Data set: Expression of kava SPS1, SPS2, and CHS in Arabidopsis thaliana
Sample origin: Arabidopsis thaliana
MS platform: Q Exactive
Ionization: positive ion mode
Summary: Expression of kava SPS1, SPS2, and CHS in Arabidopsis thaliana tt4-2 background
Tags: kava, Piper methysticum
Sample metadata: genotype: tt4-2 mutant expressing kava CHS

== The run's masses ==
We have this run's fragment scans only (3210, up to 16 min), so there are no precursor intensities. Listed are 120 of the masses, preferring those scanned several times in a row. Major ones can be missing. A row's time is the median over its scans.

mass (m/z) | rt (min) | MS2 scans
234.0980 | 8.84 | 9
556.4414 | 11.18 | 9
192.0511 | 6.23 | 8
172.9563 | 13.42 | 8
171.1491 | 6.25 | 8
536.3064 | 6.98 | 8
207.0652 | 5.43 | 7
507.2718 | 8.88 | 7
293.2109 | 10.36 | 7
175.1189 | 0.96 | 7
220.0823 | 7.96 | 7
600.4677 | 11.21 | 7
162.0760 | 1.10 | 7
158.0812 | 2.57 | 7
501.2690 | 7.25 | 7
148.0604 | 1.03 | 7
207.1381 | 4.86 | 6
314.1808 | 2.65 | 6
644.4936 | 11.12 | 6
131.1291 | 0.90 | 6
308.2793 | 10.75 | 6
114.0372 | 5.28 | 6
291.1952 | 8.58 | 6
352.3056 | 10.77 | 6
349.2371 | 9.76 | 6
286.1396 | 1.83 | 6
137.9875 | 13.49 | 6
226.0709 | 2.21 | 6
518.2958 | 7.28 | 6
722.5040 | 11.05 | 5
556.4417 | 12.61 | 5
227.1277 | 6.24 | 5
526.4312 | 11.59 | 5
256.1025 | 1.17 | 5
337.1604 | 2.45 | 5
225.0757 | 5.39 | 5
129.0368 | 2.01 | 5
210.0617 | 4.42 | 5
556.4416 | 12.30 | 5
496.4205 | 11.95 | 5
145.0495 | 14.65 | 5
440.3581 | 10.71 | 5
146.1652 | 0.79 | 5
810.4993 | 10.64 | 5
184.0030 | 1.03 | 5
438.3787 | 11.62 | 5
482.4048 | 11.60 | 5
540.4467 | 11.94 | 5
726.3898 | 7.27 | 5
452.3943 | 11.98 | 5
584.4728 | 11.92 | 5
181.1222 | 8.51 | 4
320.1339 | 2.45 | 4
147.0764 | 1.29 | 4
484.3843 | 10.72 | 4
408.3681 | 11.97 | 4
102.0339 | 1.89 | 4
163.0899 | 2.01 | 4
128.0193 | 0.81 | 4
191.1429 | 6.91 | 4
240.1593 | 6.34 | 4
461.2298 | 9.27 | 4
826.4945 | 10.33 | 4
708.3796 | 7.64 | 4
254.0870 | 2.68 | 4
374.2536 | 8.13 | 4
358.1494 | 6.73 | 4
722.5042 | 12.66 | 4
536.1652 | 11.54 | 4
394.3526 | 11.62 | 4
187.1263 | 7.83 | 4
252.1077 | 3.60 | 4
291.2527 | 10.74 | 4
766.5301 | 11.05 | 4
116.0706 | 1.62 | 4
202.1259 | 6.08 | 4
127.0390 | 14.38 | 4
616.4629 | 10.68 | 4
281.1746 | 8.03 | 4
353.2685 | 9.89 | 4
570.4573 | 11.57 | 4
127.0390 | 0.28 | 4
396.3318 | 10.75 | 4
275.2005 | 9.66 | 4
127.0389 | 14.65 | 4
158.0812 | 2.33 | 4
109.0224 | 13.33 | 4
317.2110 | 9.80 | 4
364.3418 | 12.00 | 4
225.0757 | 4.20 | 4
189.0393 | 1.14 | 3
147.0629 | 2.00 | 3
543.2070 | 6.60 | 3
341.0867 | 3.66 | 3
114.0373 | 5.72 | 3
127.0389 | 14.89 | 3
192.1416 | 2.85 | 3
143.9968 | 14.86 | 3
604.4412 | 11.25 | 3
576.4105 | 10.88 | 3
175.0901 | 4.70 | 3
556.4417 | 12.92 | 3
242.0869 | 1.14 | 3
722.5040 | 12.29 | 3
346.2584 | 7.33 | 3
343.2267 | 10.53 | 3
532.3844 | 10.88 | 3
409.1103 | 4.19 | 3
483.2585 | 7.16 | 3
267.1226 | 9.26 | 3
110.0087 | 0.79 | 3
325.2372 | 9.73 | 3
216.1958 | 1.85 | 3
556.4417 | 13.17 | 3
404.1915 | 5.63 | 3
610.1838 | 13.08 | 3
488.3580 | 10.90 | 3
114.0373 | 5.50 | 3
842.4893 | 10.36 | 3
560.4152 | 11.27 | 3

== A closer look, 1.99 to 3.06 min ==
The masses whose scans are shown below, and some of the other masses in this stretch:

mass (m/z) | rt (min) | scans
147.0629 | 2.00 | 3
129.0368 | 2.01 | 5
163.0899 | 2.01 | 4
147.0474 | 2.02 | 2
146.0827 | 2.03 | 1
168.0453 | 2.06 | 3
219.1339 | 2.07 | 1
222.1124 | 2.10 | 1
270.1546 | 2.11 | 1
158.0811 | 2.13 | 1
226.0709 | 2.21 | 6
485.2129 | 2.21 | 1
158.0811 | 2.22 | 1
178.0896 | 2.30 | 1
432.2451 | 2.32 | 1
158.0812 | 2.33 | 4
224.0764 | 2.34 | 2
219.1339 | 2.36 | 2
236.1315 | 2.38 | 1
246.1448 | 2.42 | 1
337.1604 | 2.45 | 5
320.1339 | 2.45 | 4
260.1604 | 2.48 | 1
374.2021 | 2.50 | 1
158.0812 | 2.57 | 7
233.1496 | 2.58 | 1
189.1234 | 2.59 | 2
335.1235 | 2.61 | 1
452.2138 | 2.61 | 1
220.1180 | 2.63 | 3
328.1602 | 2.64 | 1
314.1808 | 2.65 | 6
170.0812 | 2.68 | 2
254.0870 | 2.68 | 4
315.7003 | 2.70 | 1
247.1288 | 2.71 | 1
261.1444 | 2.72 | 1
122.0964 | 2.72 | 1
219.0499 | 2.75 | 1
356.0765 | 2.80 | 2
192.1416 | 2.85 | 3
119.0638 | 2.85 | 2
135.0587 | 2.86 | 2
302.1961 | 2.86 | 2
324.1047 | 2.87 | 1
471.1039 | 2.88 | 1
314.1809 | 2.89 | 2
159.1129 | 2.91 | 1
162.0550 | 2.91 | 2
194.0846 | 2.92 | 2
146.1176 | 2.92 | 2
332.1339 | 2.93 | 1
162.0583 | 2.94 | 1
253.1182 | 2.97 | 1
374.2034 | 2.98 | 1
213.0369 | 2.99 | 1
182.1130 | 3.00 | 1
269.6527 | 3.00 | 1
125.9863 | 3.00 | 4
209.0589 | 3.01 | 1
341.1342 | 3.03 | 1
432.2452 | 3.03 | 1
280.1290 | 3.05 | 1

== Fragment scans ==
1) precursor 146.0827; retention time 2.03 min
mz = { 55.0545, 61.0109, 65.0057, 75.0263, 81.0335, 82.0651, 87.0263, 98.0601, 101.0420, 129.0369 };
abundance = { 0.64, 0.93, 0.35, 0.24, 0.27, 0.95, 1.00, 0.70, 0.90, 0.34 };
By mass alone: 98.0601 C5H8NO+, 82.0651 C5H8N+, 55.0545 C4H7+.

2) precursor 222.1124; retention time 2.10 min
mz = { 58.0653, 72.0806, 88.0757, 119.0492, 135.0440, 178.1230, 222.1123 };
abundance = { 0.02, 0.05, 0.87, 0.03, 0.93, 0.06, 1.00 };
The ion is C12H16NO3+.
Peaks: m/z 222.1123 precursor; m/z 178.1230 C11H16NO+ (loss of CO2); m/z 135.0440 C8H7O2+ (loss of C4H9NO); m/z 88.0757 C4H10NO+; m/z 72.0806 C4H10N+

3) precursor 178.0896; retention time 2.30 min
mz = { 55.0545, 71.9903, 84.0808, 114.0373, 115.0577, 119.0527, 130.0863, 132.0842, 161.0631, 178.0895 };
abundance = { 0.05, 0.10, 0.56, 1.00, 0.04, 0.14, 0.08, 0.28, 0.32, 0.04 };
C7H16NO2S+; most likely C7H15NO2S as [M+H]+. No structure assigned.
Candidates for C7H15NO2S [M+H]+, with the chance of each: 18% Dihomomethionine, CSCCCCC(N)C(=O)O; 82% none of these
Peaks: m/z 178.0895 precursor; m/z 161.0631 C7H13O2S+ (loss of NH3); m/z 132.0842 C6H14NS+ (loss of CH2O2); m/z 130.0863 C6H12NO2+ (loss of CH4S); m/z 119.0527 C5H11OS+ (loss of C2H5NO); m/z 115.0577 C6H11S+ (loss of CH5NO2); m/z 114.0373 C5H8NS+; m/z 84.0808 C5H10N+ (loss of C2H6O2S); m/z 71.9903 C2H2NS+; m/z 55.0545 C4H7+

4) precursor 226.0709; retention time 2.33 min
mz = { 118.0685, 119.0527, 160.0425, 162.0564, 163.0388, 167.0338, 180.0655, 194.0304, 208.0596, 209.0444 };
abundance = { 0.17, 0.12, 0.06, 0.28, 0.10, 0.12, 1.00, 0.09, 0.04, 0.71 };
C10H12NO5+; most likely C10H11NO5 as [M+H]+. No structure assigned.
Candidates for C10H11NO5 [M+H]+, with the chance of each: 50% 3-carboxytyrosine, NC(Cc1ccc(O)c(C(=O)O)c1)C(=O)O; 50% none of these
Peaks: m/z 209.0444 C10H9O5+ (loss of NH3); m/z 208.0596 C10H10NO4+ (loss of H2O); m/z 180.0655 C9H10NO3+ (loss of CH2O2); m/z 167.0338 C8H7O4+ (loss of C2H5NO); m/z 163.0388 C9H7O3+ (loss of CH5NO2)

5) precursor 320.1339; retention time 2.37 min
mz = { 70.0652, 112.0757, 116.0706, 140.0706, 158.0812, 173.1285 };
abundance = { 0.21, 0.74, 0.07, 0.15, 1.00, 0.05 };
The ion is C13H22NO8+. Class: Carboxylic acids and derivatives.
Peaks: m/z 158.0812 C7H12NO3+; m/z 140.0706 C7H10NO2+; m/z 116.0706 C5H10NO2+; m/z 112.0757 C6H10NO+; m/z 70.0652 C4H8N+

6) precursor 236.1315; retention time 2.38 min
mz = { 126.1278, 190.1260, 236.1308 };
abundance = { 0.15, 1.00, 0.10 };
C10H22NO3S+; most likely C10H21NO3S as [M+H]+. No structure assigned.
Peaks: m/z 236.1308 precursor; m/z 190.1260 C9H20NOS+ (loss of CH2O2); m/z 126.1278 C8H16N+

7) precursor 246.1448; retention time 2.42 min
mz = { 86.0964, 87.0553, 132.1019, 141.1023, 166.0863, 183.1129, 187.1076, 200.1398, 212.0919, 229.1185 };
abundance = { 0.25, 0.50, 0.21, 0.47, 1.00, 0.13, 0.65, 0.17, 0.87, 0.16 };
C10H20N3O4+; most likely C10H19N3O4 as [M+H]+. No structure assigned.
Candidates for C10H19N3O4 [M+H]+, with the chance of each: 18% Asparaginyl-Isoleucine, CCC(C)C(NC(=O)C(N)CC(N)=O)C(=O)O; 4% Asn-Leu, CC(C)CC(NC(=O)C(N)CC(N)=O)C(=O)O; 78% none of these
Peaks: m/z 229.1185 C10H17N2O4+ (loss of NH3); m/z 200.1398 C9H18N3O2+ (loss of CH2O2); m/z 187.1076 C8H15N2O3+ (loss of C2H5NO); m/z 183.1129 C9H15N2O2+ (loss of CH5NO2); m/z 166.0863 C9H12NO2+; m/z 141.1023 C7H13N2O+; m/z 132.1019 C6H14NO2+; m/z 87.0553 C3H7N2O+; m/z 86.0964 C5H12N+

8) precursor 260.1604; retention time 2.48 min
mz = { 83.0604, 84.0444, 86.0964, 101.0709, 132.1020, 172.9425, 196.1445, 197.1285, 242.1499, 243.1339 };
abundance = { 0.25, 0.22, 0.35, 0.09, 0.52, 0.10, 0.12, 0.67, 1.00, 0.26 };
C11H22N3O4+; most likely C11H21N3O4 as [M+H]+. No structure assigned.
Candidates for C11H21N3O4 [M+H]+, with the chance of each: 10% Gln-Ile, CCC(C)C(NC(=O)C(N)CCC(N)=O)C(=O)O; 6% Gln-Leu, CC(C)CC(NC(=O)C(N)CCC(N)=O)C(=O)O; 84% none of these
Peaks: m/z 243.1339 C11H19N2O4+ (loss of NH3); m/z 242.1499 C11H20N3O3+ (loss of H2O); m/z 197.1285 C10H17N2O2+ (loss of CH5NO2); m/z 196.1445 C10H18N3O+ (loss of CH2O2 + H2O); m/z 132.1020 C6H14NO2+; m/z 101.0709 C4H9N2O+; m/z 86.0964 C5H12N+; m/z 84.0444 C4H6NO+; m/z 83.0604 C4H7N2+

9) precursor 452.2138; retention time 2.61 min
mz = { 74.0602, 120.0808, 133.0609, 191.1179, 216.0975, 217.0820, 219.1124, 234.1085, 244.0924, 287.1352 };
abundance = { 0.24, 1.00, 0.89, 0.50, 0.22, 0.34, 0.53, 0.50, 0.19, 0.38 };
C20H30N5O7+; most likely C20H29N5O7 as [M+H]+. No structure assigned.
Peaks: m/z 287.1352 C11H19N4O5+; m/z 244.0924 C9H14N3O5+; m/z 234.1085 C8H16N3O5+; m/z 219.1124 C12H15N2O2+; m/z 217.0820 C8H13N2O5+; m/z 216.0975 C8H14N3O4+; m/z 191.1179 C11H15N2O+; m/z 133.0609 C4H9N2O3+; m/z 120.0808 C8H10N+; m/z 74.0602 C3H8NO+

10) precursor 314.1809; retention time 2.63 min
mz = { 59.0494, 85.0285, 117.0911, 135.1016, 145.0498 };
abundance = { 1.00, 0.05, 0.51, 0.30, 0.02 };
The ion is C12H28NO8+.
Peaks: m/z 135.1016 C6H15O3+; m/z 117.0911 C6H13O2+; m/z 85.0285 C4H5O2+; m/z 59.0494 C3H7O+

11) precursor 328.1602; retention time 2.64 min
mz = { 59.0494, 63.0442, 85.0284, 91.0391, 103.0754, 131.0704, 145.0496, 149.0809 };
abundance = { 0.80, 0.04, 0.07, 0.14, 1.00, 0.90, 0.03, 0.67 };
The ion is C12H26NO9+.
Peaks: m/z 149.0809 C6H13O4+; m/z 131.0704 C6H11O3+; m/z 103.0754 C5H11O2+; m/z 91.0391 C3H7O3+; m/z 85.0284 C4H5O2+; m/z 63.0442 C2H7O2+; m/z 59.0494 C3H7O+

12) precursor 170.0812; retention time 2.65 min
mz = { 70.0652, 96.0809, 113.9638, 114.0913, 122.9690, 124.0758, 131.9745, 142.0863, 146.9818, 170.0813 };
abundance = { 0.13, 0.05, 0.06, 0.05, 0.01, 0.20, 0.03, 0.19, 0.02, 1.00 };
The ion is C8H12NO3+.
Candidates for C8H11NO3 [M+H]+, with the chance of each: 13% CC1OC(=O)C2CCCN2C1=O; 87% none of these
Peaks: m/z 170.0813 precursor; m/z 142.0863 C7H12NO2+ (loss of CO); m/z 124.0758 C7H10NO+ (loss of CH2O2); m/z 114.0913 C6H12NO+ (loss of C2O2); m/z 96.0809 C6H10N+ (loss of C2H2O3); m/z 70.0652 C4H8N+

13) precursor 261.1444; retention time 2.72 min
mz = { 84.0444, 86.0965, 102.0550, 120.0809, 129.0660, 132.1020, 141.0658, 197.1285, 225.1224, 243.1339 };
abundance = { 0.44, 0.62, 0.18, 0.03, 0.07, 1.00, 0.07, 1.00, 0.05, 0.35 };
C11H21N2O5+; most likely C11H20N2O5 as [M+H]+. No structure assigned.
Candidates for C11H20N2O5 [M+H]+, with the chance of each: 50% Glu-Leu, CC(C)CC(NC(=O)C(N)CCC(=O)O)C(=O)O; 4% glutamylisoleucine, CCC(C)C(NC(=O)C(N)CCC(=O)O)C(=O)O; 46% none of these
Peaks: m/z 243.1339 C11H19N2O4+ (loss of H2O); m/z 197.1285 C10H17N2O2+ (loss of CH2O2 + H2O); m/z 141.0658 C6H9N2O2+; m/z 132.1020 C6H14NO2+; m/z 129.0660 C5H9N2O2+; m/z 102.0550 C4H8NO2+; m/z 86.0965 C5H12N+; m/z 84.0444 C4H6NO+

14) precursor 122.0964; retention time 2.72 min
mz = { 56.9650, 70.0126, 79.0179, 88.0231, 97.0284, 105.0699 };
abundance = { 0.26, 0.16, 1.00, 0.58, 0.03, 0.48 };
The ion is C8H12N+. A better scan would help confirm this. Much of the strong signal is not assigned to this ion.

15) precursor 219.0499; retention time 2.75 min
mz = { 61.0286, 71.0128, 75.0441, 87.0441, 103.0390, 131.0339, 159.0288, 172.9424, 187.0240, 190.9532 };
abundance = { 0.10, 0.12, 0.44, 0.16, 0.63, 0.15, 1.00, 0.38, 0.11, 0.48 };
Ion formula probably C8H11O7+.
Peaks: m/z 187.0240 C7H7O6+ (loss of CH4O); m/z 159.0288 C6H7O5+ (loss of C2H4O2); m/z 131.0339 C5H7O4+ (loss of C3H4O3); m/z 103.0390 C4H7O3+; m/z 87.0441 C4H7O2+; m/z 75.0441 C3H7O2+; m/z 71.0128 C3H3O2+; m/z 61.0286 C2H5O2+

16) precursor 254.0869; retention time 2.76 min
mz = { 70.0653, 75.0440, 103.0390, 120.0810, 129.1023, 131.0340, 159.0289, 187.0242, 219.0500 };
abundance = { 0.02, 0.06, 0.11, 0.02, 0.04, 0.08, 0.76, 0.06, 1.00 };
C8H16NO8+; most likely C8H12O8 as [M+NH4]+. No structure assigned.
Candidates for C8H12O8 [M+NH4]+, with the chance of each: 13% COC(=O)C(O)C(O)(C(=O)OC)C(=O)OC (in silico); 9% COC(=O)C(O)C(O)(CC(=O)O)C(=O)OC; 78% none of these
Peaks: m/z 219.0500 C8H11O7+ (loss of H2O + NH3); m/z 187.0242 C7H7O6+; m/z 159.0289 C6H7O5+; m/z 131.0340 C5H7O4+; m/z 103.0390 C4H7O3+; m/z 75.0440 C3H7O2+

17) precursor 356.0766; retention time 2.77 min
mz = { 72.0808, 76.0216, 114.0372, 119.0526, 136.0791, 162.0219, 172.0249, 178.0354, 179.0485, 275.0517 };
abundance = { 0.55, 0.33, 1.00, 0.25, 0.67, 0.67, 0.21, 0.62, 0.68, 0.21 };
C11H22N3O4S3+; most likely C11H21N3O4S3 as [M+H]+. No structure assigned.
Candidates for C11H21N3O4S3 [M+H]+, with the chance of each: 44% Sulforaphane-cysteine-glycine, C[S+]([O-])CCCCN=C(S)SCC(N)C(=O)NCC(=O)O; 56% none of these
Peaks: m/z 275.0517 C10H15N2O3S2+; m/z 179.0485 C5H11N2O3S+; m/z 178.0354 C6H12NOS2+; m/z 172.0249 C7H10NS2+; m/z 162.0219 C5H8NO3S+; m/z 136.0791 C5H14NOS+; m/z 119.0526 C5H11OS+; m/z 114.0372 C5H8NS+; m/z 76.0216 C2H6NS+; m/z 72.0808 C4H10N+

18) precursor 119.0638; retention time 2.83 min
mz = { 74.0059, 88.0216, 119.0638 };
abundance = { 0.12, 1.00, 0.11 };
Tentatively 1,1,3-Trimethyl-2-thiourea, CNC(=S)N(C)C (C4H10N2S, [M+H]+).
Candidates for C4H10N2S [M+H]+, with the chance of each: 60% 1,1,3-Trimethyl-2-thiourea, CNC(=S)N(C)C; 40% none of these
Peaks: m/z 119.0638 precursor; m/z 88.0216 C3H6NS+ (loss of CH5N); m/z 74.0059 C2H4NS+ (loss of C2H7N)

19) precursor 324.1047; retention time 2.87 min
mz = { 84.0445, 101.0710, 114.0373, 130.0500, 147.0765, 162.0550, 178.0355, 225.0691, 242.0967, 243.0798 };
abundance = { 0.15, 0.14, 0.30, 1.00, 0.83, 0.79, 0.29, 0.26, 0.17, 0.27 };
Ion formula probably C11H22N3O4S2+.
Peaks: m/z 243.0798 C10H15N2O3S+; m/z 242.0967 C10H16N3O2S+; m/z 225.0691 C10H13N2O2S+; m/z 178.0355 C6H12NOS2+; m/z 162.0550 C9H8NO2+; m/z 147.0765 C5H11N2O3+; m/z 130.0500 C5H8NO3+; m/z 114.0373 C5H8NS+; m/z 101.0710 C4H9N2O+; m/z 84.0445 C4H6NO+

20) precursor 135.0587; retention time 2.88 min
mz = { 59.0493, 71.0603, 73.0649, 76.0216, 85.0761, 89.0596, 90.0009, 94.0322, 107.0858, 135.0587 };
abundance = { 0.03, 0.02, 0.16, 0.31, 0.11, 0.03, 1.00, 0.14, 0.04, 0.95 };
C4H11N2OS+; most likely C4H10N2OS as [M+H]+. No structure assigned.
Peaks: m/z 135.0587 precursor; m/z 94.0322 C2H8NOS+ (loss of C2H3N); m/z 90.0009 C2H4NOS+ (loss of C2H7N); m/z 85.0761 C4H9N2+ (loss of H2OS); m/z 76.0216 C2H6NS+ (loss of C2H5NO); m/z 73.0649 C4H9O+ (loss of H2N2S)

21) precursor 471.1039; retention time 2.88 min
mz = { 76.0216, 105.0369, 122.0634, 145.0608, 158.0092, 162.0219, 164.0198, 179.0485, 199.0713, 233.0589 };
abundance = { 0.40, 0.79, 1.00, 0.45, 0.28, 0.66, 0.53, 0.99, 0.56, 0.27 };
[M+H]+ of C15H26N4O7S3; a weak lead is Iberin-glutathione, C[S+]([O-])CCCN=C(S)SCC(NC(=O)CCC(N)C(=O)O)C(=O)NCC(=O)O or something close to it. Class: Carboxylic acids and derivatives.
Candidates for C15H26N4O7S3 [M+H]+, with the chance of each: 38% Iberin-glutathione, C[S+]([O-])CCCN=C(S)SCC(NC(=O)CCC(N)C(=O)O)C(=O)NCC(=O)O; 62% none of these
Peaks: m/z 233.0589 C8H13N2O4S+; m/z 199.0713 C8H11N2O4+; m/z 162.0219 C5H8NO3S+; m/z 145.0608 C5H9N2O3+; m/z 122.0634 C4H12NOS+; m/z 105.0369 C4H9OS+; m/z 76.0216 C2H6NS+

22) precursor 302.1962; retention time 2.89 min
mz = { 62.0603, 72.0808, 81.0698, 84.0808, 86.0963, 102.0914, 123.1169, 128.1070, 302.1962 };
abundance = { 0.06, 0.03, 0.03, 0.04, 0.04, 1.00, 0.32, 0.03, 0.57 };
Tentatively CC1(C)CC(OC(=O)CCC(=O)O)CC(C)(C)N1CCO (C15H27NO5, [M+H]+).
Candidates for C15H27NO5 [M+H]+, with the chance of each: 65% CC1(C)CC(OC(=O)CCC(=O)O)CC(C)(C)N1CCO; 5% CC1(C)CC(O)CC(C)(C)N1CCOC(=O)CCC(=O)O; 4% CCON1C(C)(C)CC(OC(=O)CCC(=O)O)CC1(C)C; 3% CC(O)N1C(C)(C)CC(OC(=O)CCC(=O)O)CC1(C)C; 23% none of these
Peaks: m/z 302.1962 precursor; m/z 123.1169 C9H15+; m/z 102.0914 C5H12NO+; m/z 86.0963 C5H12N+; m/z 84.0808 C5H10N+; m/z 62.0603 C2H8NO+

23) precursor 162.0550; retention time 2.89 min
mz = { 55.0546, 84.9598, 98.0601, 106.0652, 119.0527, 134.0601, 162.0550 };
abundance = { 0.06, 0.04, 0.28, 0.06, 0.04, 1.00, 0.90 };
The ion is C9H8NO2+.
Peaks: m/z 162.0550 precursor; m/z 134.0601 C8H8NO+ (loss of CO); m/z 106.0652 C7H8N+ (loss of C2O2)

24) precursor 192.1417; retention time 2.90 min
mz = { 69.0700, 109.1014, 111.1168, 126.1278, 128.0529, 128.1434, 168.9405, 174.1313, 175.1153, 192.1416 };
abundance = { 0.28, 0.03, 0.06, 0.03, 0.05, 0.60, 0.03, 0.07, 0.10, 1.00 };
C9H22NOS+; most likely C9H21NOS as [M+H]+. No structure assigned.
Candidates for C9H21NOS [M+H]+, with the chance of each: 48% 8-aminooctyl-methyl-oxidosulfanium, C[S+]([O-])CCCCCCCCN; 52% none of these
Peaks: m/z 192.1416 precursor; m/z 175.1153 C9H19OS+ (loss of NH3); m/z 174.1313 C9H20NS+ (loss of H2O); m/z 128.1434 C8H18N+ (loss of CH4OS); m/z 126.1278 C8H16N+; m/z 111.1168 C8H15+; m/z 109.1014 C8H13+; m/z 69.0700 C5H9+

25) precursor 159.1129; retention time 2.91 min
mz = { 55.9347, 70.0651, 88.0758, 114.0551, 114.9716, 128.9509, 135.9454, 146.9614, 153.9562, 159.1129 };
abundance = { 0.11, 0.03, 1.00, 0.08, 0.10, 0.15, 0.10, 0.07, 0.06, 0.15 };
[M+H]+ of C7H14N2O2, probably N-ethylmorpholine-4-carboxamide, CCNC(=O)N1CCOCC1.
Candidates for C7H14N2O2 [M+H]+, with the chance of each: 74% N-ethylmorpholine-4-carboxamide, CCNC(=O)N1CCOCC1; 26% none of these
Peaks: m/z 159.1129 precursor; m/z 114.0551 C5H8NO2+ (loss of C2H7N); m/z 88.0758 C4H10NO+ (*N1CCOCC1)

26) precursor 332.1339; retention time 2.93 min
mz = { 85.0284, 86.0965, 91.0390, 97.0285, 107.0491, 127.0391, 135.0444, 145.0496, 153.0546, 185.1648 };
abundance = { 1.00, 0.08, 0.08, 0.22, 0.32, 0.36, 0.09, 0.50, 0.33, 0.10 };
The ion is C14H22NO8+. Class: Organooxygen compounds.
Peaks: m/z 153.0546 C8H9O3+; m/z 145.0496 C6H9O4+; m/z 135.0444 C8H7O2+; m/z 127.0391 C6H7O3+; m/z 107.0491 C7H7O+; m/z 97.0285 C5H5O2+; m/z 91.0390 C3H7O3+; m/z 85.0284 C4H5O2+

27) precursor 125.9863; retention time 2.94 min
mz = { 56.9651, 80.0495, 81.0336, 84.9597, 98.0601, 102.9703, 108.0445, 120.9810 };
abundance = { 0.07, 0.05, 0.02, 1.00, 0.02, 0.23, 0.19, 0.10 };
Likely calcium adduct ion: CaC3H4NO2+.

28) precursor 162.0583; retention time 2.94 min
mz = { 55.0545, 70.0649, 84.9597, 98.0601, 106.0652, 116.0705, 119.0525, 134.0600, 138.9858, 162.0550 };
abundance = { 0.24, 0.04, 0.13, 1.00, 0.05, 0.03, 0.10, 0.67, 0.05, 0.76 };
Neutral losses: HNCO to 119.0525. By mass alone: 98.0601 C5H8NO+, 55.0545 C4H7+.

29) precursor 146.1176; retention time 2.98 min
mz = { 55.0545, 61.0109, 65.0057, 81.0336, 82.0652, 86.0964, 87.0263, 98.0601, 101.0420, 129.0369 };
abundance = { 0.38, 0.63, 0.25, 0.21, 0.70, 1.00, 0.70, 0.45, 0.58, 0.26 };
The ion is C7H16NO2+.

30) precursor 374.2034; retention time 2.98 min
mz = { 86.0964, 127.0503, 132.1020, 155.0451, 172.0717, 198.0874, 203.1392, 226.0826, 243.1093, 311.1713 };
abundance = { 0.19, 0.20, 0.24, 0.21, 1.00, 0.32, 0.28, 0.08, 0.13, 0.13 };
C15H28N5O6+; most likely C15H27N5O6 as [M+H]+. No structure assigned.
Peaks: m/z 311.1713 C14H23N4O4+ (loss of CH5NO2); m/z 243.1093 C9H15N4O4+; m/z 226.0826 C9H12N3O4+; m/z 203.1392 C9H19N2O3+; m/z 198.0874 C8H12N3O3+; m/z 172.0717 C6H10N3O3+; m/z 155.0451 C6H7N2O3+; m/z 132.1020 C6H14NO2+; m/z 127.0503 C5H7N2O2+; m/z 86.0964 C5H12N+

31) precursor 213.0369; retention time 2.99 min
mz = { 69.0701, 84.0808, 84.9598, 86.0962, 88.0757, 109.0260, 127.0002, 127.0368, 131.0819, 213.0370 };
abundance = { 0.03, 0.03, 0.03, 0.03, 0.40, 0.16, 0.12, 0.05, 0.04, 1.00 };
C7H10NaO6+; most likely C7H10O6 as [M+Na]+. No structure assigned.

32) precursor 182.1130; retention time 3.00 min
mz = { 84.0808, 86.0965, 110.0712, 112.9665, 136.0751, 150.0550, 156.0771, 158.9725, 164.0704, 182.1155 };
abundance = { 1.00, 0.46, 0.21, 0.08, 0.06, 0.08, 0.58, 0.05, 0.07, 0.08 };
Unassigned.

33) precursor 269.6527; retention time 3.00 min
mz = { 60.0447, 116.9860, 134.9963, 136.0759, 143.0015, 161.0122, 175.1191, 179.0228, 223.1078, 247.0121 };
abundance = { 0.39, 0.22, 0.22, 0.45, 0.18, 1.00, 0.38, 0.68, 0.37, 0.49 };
By mass alone: 60.0447 C2H6NO+.

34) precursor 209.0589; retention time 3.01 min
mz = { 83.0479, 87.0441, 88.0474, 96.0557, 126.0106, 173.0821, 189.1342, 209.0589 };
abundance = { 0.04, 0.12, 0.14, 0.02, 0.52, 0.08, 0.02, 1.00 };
Neutral losses: HCl to 173.0821. Candidate ion formulas, none certain: C9H10ClN4+, score 0.95. If right, neutral C9H9ClN4, [M+H]+. If C9H10ClN4+: assigned ions: 173.0821 C9H9N4+, 126.0106 C6H5ClN+, 96.0557 C4H6N3+.

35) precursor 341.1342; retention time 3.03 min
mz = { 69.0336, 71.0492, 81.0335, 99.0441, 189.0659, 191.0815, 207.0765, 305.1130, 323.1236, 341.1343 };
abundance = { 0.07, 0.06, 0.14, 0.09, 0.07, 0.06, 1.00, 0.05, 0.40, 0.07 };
C15H21N2O7+; most likely C15H20N2O7 as [M+H]+. No structure assigned.
Peaks: m/z 341.1343 precursor; m/z 323.1236 C15H19N2O6+ (loss of H2O); m/z 305.1130 C15H17N2O5+ (loss of 2 H2O); m/z 207.0765 C10H11N2O3+; m/z 191.0815 C10H11N2O2+; m/z 189.0659 C10H9N2O2+; m/z 99.0441 C5H7O2+; m/z 81.0335 C5H5O+; m/z 71.0492 C4H7O+; m/z 69.0336 C4H5O+

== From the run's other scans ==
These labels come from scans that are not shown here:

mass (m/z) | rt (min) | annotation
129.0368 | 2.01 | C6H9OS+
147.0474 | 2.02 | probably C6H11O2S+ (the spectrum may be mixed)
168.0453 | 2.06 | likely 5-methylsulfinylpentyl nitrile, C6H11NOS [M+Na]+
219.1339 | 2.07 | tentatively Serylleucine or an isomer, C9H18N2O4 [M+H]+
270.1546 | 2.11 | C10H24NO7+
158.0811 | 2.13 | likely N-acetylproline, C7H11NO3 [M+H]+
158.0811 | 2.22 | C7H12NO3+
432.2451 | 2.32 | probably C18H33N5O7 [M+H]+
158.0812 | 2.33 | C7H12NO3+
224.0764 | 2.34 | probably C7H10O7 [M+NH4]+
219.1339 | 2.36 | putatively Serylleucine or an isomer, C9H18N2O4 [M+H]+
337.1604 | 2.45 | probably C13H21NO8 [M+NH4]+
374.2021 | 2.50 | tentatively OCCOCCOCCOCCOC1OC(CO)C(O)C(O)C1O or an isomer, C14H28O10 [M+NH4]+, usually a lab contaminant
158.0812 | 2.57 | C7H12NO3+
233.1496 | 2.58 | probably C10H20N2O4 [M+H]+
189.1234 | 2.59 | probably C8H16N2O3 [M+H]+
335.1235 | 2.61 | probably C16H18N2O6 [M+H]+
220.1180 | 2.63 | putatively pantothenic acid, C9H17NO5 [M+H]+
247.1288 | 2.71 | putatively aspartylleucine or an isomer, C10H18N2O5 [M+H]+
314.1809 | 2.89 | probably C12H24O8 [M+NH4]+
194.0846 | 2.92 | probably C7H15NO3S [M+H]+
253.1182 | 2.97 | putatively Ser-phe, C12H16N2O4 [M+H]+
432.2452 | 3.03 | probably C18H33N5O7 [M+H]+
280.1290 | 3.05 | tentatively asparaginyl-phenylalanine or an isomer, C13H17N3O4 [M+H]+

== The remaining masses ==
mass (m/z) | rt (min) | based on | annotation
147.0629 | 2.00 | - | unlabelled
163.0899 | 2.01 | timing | probably [M+NH4]+ of the molecule that gives 168.0453 (likely 5-methylsulfinylpentyl nitrile)
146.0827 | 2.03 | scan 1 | unlabelled
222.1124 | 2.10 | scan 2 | C12H16NO3+
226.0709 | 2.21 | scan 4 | probably C10H11NO5 [M+H]+
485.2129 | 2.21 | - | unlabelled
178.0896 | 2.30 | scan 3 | probably C7H15NO2S [M+H]+
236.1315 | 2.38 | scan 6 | probably C10H21NO3S [M+H]+
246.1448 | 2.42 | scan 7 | probably C10H19N3O4 [M+H]+
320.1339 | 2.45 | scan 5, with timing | probably [M+H]+ of the molecule that gives 337.1604 (C13H21NO8)
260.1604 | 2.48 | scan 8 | probably C11H21N3O4 [M+H]+
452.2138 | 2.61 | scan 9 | probably C20H29N5O7 [M+H]+
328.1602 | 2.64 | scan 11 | C12H26NO9+
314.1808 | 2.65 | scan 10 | C12H28NO8+
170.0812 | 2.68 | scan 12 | C8H12NO3+
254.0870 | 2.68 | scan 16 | probably C8H12O8 [M+NH4]+
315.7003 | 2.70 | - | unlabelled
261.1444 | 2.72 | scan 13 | probably C11H20N2O5 [M+H]+
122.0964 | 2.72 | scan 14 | probably C8H12N+ (the spectrum may be mixed)
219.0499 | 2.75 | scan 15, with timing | probably [M+H-H2O]+ of the molecule that gives 254.0870 (C8H12O8)
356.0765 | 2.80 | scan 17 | probably C11H21N3O4S3 [M+H]+
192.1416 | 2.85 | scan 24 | probably C9H21NOS [M+H]+
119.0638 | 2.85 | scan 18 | tentatively 1,1,3-Trimethyl-2-thiourea, C4H10N2S [M+H]+
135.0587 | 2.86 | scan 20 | probably C4H10N2OS [M+H]+
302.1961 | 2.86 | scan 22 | tentatively CC1(C)CC(OC(=O)CCC(=O)O)CC(C)(C)N1CCO, C15H27NO5 [M+H]+, usually a lab contaminant
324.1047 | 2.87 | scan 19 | tentatively C11H22N3O4S2+
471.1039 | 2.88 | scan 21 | tentatively Iberin-glutathione or an isomer, C15H26N4O7S3 [M+H]+
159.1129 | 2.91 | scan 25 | likely N-ethylmorpholine-4-carboxamide, C7H14N2O2 [M+H]+
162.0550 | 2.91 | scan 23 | C9H8NO2+
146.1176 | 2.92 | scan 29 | probably C7H16NO2+
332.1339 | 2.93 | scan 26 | C14H22NO8+
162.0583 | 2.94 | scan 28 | unlabelled
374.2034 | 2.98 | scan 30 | probably C15H27N5O6 [M+H]+
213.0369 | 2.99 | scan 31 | probably C7H10O6 [M+Na]+
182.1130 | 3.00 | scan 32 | unlabelled
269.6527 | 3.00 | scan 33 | unlabelled
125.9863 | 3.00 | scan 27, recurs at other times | probably a calcium adduct ion (perhaps background, or a peak's tail)
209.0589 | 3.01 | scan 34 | unlabelled
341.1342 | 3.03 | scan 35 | probably C15H20N2O7 [M+H]+

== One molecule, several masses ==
- At 2.06 min, 2 masses probably come from one molecule, likely 5-methylsulfinylpentyl nitrile (C6H11NOS): 168.0453 [M+Na]+ and 163.0899 [M+NH4]+.
- At 2.45 min, 2 masses probably come from one molecule, C13H21NO8: 337.1604 [M+NH4]+ and 320.1339 [M+H]+.
- At 2.68 min, 2 masses probably come from one molecule, C8H12O8: 254.0870 [M+NH4]+ and 219.0499 [M+H-H2O]+.